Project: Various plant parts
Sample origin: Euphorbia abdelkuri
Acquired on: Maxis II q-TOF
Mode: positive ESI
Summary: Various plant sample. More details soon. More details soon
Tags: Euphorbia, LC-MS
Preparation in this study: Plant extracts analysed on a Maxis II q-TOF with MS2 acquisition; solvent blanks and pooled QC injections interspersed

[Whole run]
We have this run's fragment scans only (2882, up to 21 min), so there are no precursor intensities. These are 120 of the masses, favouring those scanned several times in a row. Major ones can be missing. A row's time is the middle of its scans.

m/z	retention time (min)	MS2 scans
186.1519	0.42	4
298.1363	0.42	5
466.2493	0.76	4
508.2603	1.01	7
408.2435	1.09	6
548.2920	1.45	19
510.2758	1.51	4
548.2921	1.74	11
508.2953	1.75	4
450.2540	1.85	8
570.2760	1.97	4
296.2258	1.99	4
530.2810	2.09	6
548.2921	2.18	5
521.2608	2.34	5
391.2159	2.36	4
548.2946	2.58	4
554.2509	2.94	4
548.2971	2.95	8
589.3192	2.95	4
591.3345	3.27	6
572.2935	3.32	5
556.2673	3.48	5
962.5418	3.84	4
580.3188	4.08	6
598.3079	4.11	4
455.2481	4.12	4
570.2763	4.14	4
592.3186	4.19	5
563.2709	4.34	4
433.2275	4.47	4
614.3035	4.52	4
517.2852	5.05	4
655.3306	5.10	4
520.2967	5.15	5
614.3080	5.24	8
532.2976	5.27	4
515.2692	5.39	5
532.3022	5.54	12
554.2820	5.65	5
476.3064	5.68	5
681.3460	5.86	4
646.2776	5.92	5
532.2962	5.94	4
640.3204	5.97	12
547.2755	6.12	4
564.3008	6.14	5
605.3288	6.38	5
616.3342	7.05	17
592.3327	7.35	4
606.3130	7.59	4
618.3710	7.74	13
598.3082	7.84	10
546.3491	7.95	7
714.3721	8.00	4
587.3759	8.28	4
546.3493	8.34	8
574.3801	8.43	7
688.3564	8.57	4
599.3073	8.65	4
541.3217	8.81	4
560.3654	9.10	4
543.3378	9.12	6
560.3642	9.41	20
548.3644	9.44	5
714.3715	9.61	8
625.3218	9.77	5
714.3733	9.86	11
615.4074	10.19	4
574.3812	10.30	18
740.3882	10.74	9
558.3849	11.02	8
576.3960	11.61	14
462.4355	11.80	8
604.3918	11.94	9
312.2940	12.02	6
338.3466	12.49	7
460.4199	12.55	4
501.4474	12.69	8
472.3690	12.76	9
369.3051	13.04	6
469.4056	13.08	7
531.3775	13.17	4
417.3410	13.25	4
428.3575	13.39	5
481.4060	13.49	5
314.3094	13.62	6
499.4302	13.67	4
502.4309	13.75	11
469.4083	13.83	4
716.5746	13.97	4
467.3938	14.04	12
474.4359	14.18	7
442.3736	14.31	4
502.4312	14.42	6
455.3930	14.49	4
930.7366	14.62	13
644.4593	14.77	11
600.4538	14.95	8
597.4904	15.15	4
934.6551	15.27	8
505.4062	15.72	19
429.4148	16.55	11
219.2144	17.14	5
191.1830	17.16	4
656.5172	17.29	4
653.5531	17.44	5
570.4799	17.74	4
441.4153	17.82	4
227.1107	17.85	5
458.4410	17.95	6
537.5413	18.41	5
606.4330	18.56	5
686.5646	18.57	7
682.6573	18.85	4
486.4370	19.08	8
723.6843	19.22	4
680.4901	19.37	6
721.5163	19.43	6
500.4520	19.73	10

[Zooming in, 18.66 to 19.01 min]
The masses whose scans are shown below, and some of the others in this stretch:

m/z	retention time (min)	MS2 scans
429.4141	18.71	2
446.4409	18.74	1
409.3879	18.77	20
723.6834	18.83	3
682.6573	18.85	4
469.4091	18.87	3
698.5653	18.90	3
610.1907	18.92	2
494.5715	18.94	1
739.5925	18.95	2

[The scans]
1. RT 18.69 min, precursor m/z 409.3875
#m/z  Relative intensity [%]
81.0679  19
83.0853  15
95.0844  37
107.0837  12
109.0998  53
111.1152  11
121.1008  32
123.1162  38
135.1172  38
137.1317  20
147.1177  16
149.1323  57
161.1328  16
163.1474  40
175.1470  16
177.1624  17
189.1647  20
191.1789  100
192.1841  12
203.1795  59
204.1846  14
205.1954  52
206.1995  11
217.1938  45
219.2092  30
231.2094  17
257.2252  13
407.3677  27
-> Assigned ions: 203.1795 C15H23+, 191.1789 C14H23+. Ion formula C30H49+; adduct and structure open. (p = 1.00)

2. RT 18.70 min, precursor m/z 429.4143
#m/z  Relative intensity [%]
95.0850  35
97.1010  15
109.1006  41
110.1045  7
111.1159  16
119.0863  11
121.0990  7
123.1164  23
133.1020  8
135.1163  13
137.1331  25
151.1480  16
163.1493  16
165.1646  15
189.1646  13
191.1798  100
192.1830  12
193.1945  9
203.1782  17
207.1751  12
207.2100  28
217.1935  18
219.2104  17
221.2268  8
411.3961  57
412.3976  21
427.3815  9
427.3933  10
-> Fragment formulas: 411.3961 C30H51+, 191.1798 C14H23+, 109.1006 C8H13+, 95.0850 C7H11+. Likely formula C30H52O ([M+H]+, ion C30H53O+). (p = 0.98)

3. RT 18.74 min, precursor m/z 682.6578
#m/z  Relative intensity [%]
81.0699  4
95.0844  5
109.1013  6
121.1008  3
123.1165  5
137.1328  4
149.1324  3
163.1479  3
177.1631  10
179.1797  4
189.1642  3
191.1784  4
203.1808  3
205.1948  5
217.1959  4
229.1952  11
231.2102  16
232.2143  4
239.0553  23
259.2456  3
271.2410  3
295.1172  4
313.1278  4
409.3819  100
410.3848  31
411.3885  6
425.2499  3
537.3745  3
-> Likely formula C46H80O2 ([M+NH4]+, ion C46H84NO2+). (p = 0.91)

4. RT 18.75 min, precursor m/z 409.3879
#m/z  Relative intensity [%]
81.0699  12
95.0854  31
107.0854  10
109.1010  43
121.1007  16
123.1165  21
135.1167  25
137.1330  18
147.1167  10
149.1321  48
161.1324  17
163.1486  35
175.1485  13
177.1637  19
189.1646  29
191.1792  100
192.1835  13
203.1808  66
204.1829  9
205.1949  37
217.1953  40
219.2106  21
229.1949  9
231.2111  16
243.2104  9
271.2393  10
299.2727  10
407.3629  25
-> Tentative composition C30H49+. This scan alone may not settle the call. (p = 0.68)

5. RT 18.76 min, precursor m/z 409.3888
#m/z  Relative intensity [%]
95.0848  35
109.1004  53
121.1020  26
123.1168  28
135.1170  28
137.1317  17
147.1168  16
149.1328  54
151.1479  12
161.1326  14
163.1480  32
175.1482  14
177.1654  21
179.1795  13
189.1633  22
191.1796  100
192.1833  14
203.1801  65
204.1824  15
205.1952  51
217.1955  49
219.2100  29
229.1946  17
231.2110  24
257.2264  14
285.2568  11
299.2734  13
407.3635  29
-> The ion at 205.1952 would be the monomer if this is a proton-bound dimer. Low-mass fragments fit 149.1328 C11H17+, 121.1020 C9H13+. Formula: undetermined. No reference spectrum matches.

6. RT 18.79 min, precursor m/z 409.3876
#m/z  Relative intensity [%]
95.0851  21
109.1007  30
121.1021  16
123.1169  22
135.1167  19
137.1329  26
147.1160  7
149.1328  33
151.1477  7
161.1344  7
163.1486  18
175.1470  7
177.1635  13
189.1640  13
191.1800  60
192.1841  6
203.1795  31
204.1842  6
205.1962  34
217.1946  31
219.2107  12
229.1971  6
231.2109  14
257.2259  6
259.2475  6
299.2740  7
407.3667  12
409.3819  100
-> Tentative composition C30H49+. This scan alone may not settle the call. (p = 0.72)

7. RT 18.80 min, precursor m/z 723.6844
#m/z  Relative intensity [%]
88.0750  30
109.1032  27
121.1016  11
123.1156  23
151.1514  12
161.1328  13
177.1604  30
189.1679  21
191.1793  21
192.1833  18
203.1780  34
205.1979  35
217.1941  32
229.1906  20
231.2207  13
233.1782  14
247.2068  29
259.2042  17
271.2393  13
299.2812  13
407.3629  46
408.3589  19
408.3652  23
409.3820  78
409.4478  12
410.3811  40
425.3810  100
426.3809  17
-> Low-mass fragments fit 121.1016 C9H13+, 88.0750 C4H10NO+. Formula: undetermined. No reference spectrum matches.

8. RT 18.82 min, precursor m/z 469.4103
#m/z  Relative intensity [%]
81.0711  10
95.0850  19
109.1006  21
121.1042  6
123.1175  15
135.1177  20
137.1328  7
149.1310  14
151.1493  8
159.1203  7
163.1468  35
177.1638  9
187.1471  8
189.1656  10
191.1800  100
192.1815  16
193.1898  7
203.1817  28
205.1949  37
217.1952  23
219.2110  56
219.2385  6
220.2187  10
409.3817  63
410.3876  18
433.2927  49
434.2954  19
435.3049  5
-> Low-mass fragments fit 151.1493 C11H19+, 137.1328 C10H17+, 135.1177 C10H15+, 123.1175 C9H15+, 81.0711 C6H9+. Candidate ion formulas, none certain: C26H53N4O3+, score 0.14. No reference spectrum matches.

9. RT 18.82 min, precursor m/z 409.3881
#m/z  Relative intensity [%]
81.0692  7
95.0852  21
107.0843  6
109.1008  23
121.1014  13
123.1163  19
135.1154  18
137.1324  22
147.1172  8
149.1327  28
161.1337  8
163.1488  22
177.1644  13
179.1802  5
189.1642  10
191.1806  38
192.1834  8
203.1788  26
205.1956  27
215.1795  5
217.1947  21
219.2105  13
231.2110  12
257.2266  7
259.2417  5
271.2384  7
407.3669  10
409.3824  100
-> The ion at 205.1956 would be the monomer if this is a proton-bound dimer. Low-mass fragments fit 163.1488 C12H19+, 149.1327 C11H17+. Formula: undetermined. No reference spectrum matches.

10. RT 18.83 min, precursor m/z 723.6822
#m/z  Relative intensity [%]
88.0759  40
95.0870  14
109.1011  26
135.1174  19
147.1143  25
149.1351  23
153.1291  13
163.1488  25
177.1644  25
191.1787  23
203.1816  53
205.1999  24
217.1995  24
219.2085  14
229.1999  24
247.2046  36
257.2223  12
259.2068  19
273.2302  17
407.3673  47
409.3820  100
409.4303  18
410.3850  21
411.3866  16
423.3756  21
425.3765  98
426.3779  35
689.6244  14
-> Low-mass fragments fit 163.1488 C12H19+, 135.1174 C10H15+, 95.0870 C7H11+, 88.0759 C4H10NO+. Formula: undetermined. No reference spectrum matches.

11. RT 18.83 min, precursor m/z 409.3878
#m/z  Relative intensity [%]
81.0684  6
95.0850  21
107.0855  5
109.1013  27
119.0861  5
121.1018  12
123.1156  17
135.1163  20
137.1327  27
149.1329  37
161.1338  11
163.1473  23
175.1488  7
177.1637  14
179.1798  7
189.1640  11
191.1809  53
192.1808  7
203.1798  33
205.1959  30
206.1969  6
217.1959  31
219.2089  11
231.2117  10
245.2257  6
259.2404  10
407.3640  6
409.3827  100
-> Tentative composition C30H49+. This scan alone may not settle the call. (p = 0.85)

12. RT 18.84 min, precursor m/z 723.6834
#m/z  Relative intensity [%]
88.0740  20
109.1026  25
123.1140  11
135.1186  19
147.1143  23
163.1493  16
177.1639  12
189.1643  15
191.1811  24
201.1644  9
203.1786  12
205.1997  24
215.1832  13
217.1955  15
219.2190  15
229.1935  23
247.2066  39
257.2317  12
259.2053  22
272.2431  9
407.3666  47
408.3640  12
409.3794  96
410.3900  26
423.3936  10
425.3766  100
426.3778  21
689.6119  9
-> Low-mass fragments fit 163.1493 C12H19+, 109.1026 C8H13+, 88.0740 C4H10NO+. Formula: undetermined. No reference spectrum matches.

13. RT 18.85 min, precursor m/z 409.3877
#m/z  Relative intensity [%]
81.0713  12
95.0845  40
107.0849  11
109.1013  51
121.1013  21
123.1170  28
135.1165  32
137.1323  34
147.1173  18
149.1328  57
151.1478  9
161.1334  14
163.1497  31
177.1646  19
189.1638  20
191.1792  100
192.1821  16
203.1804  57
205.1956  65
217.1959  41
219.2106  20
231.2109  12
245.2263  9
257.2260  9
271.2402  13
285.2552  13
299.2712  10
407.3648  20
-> Tentative composition C30H49+. This scan alone may not settle the call. (p = 0.85)

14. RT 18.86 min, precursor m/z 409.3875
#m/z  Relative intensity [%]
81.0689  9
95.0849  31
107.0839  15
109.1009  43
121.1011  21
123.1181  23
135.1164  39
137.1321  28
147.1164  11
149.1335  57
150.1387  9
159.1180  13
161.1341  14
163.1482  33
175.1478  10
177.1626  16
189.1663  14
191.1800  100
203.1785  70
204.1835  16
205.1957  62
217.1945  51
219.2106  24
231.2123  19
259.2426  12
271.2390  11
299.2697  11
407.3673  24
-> Tentative composition C30H49+. This scan alone may not settle the call. (p = 0.82)

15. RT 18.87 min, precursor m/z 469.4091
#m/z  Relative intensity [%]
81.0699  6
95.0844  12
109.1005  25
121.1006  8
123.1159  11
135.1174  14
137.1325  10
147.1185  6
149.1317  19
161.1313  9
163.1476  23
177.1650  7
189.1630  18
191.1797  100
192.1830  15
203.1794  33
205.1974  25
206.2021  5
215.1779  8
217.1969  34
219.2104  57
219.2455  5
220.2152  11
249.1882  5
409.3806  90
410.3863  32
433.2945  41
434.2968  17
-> Ion formula C32H53O2+; adduct and structure open. This scan alone may not settle the call. (p = 0.93)

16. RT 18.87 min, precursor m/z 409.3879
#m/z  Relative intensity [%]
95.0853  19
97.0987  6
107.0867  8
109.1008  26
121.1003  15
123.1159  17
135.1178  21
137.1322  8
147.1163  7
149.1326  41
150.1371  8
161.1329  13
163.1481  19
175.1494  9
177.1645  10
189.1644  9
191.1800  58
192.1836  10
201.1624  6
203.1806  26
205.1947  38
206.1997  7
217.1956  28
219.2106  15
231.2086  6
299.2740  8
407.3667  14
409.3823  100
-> Tentative composition C30H49+. This scan alone may not settle the call. (p = 0.75)

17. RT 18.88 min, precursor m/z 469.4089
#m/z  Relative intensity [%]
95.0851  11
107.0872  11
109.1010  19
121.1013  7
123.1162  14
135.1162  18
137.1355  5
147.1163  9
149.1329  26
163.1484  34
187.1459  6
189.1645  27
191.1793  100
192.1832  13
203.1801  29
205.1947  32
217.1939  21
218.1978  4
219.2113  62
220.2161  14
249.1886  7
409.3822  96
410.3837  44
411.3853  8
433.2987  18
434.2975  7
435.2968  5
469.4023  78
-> Ion formula C32H53O2+; adduct and structure open. (p = 0.93). Likely class: Prenol lipids. This scan alone may not settle the call.
Structure candidates for C32H52O2 [M+H]+, most likely first: beta-amyrin acetate, CC(=O)OC1CCC2(C)C(CCC3(C)C2CC=C2C4CC(C)(C)CCC4(C)CCC23C)C1(C)C (6%) | CC(=O)OC1CCC2(C)C(CCC3(C)C2CC=C2C4C(C)C(C)CCC4(C)CCC23C)C1(C)C (5%) | something else (89%)

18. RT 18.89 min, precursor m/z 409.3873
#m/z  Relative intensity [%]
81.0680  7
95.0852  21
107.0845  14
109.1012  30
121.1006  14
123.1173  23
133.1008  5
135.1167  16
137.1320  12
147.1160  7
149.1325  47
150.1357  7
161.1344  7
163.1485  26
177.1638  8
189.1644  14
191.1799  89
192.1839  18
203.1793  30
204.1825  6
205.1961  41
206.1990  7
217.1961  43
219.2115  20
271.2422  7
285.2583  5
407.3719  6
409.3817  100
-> Tentative composition C30H49+. This scan alone may not settle the call. (p = 0.79)

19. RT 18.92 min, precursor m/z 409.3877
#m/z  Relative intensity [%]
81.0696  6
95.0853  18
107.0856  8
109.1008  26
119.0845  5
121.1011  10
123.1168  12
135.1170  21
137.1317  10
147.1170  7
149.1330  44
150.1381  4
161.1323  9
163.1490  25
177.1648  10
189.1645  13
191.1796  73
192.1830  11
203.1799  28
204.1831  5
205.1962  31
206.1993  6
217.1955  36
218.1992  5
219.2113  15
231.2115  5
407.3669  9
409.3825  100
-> Tentative composition C30H49+. This scan alone may not settle the call. (p = 0.68)

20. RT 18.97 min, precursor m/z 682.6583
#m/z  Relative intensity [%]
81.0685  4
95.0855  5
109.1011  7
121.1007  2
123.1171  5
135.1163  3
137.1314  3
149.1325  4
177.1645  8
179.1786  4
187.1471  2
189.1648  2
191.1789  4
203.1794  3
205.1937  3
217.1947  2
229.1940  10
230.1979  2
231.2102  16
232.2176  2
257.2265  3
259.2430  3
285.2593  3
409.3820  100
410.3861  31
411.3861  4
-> Fragments: 409.3820 C30H49+, 231.2102 C17H27+, 229.1940 C17H25+, 177.1645 C13H21+. Likely formula C46H80O2 ([M+NH4]+, ion C46H84NO2+). (p = 0.93)

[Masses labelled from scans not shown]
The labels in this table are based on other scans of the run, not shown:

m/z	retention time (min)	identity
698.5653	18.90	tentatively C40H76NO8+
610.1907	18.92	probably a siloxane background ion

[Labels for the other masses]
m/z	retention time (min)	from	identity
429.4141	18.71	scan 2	probably C30H52O [M+H]+
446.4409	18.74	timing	probably [M+NH4]+ of the molecule that gives 429.4141 (C30H52O)
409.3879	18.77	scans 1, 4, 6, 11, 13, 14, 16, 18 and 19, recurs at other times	C30H49+ (perhaps background, or a peak's tail)
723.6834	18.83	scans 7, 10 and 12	unassigned
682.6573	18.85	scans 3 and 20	probably C46H80O2 [M+NH4]+
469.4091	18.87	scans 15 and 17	probably C32H53O2+
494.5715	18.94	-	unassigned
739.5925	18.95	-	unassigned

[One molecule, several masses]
- At 18.71 min, 2 masses probably come from one molecule, C30H52O: 429.4141 [M+H]+ and 446.4409 [M+NH4]+.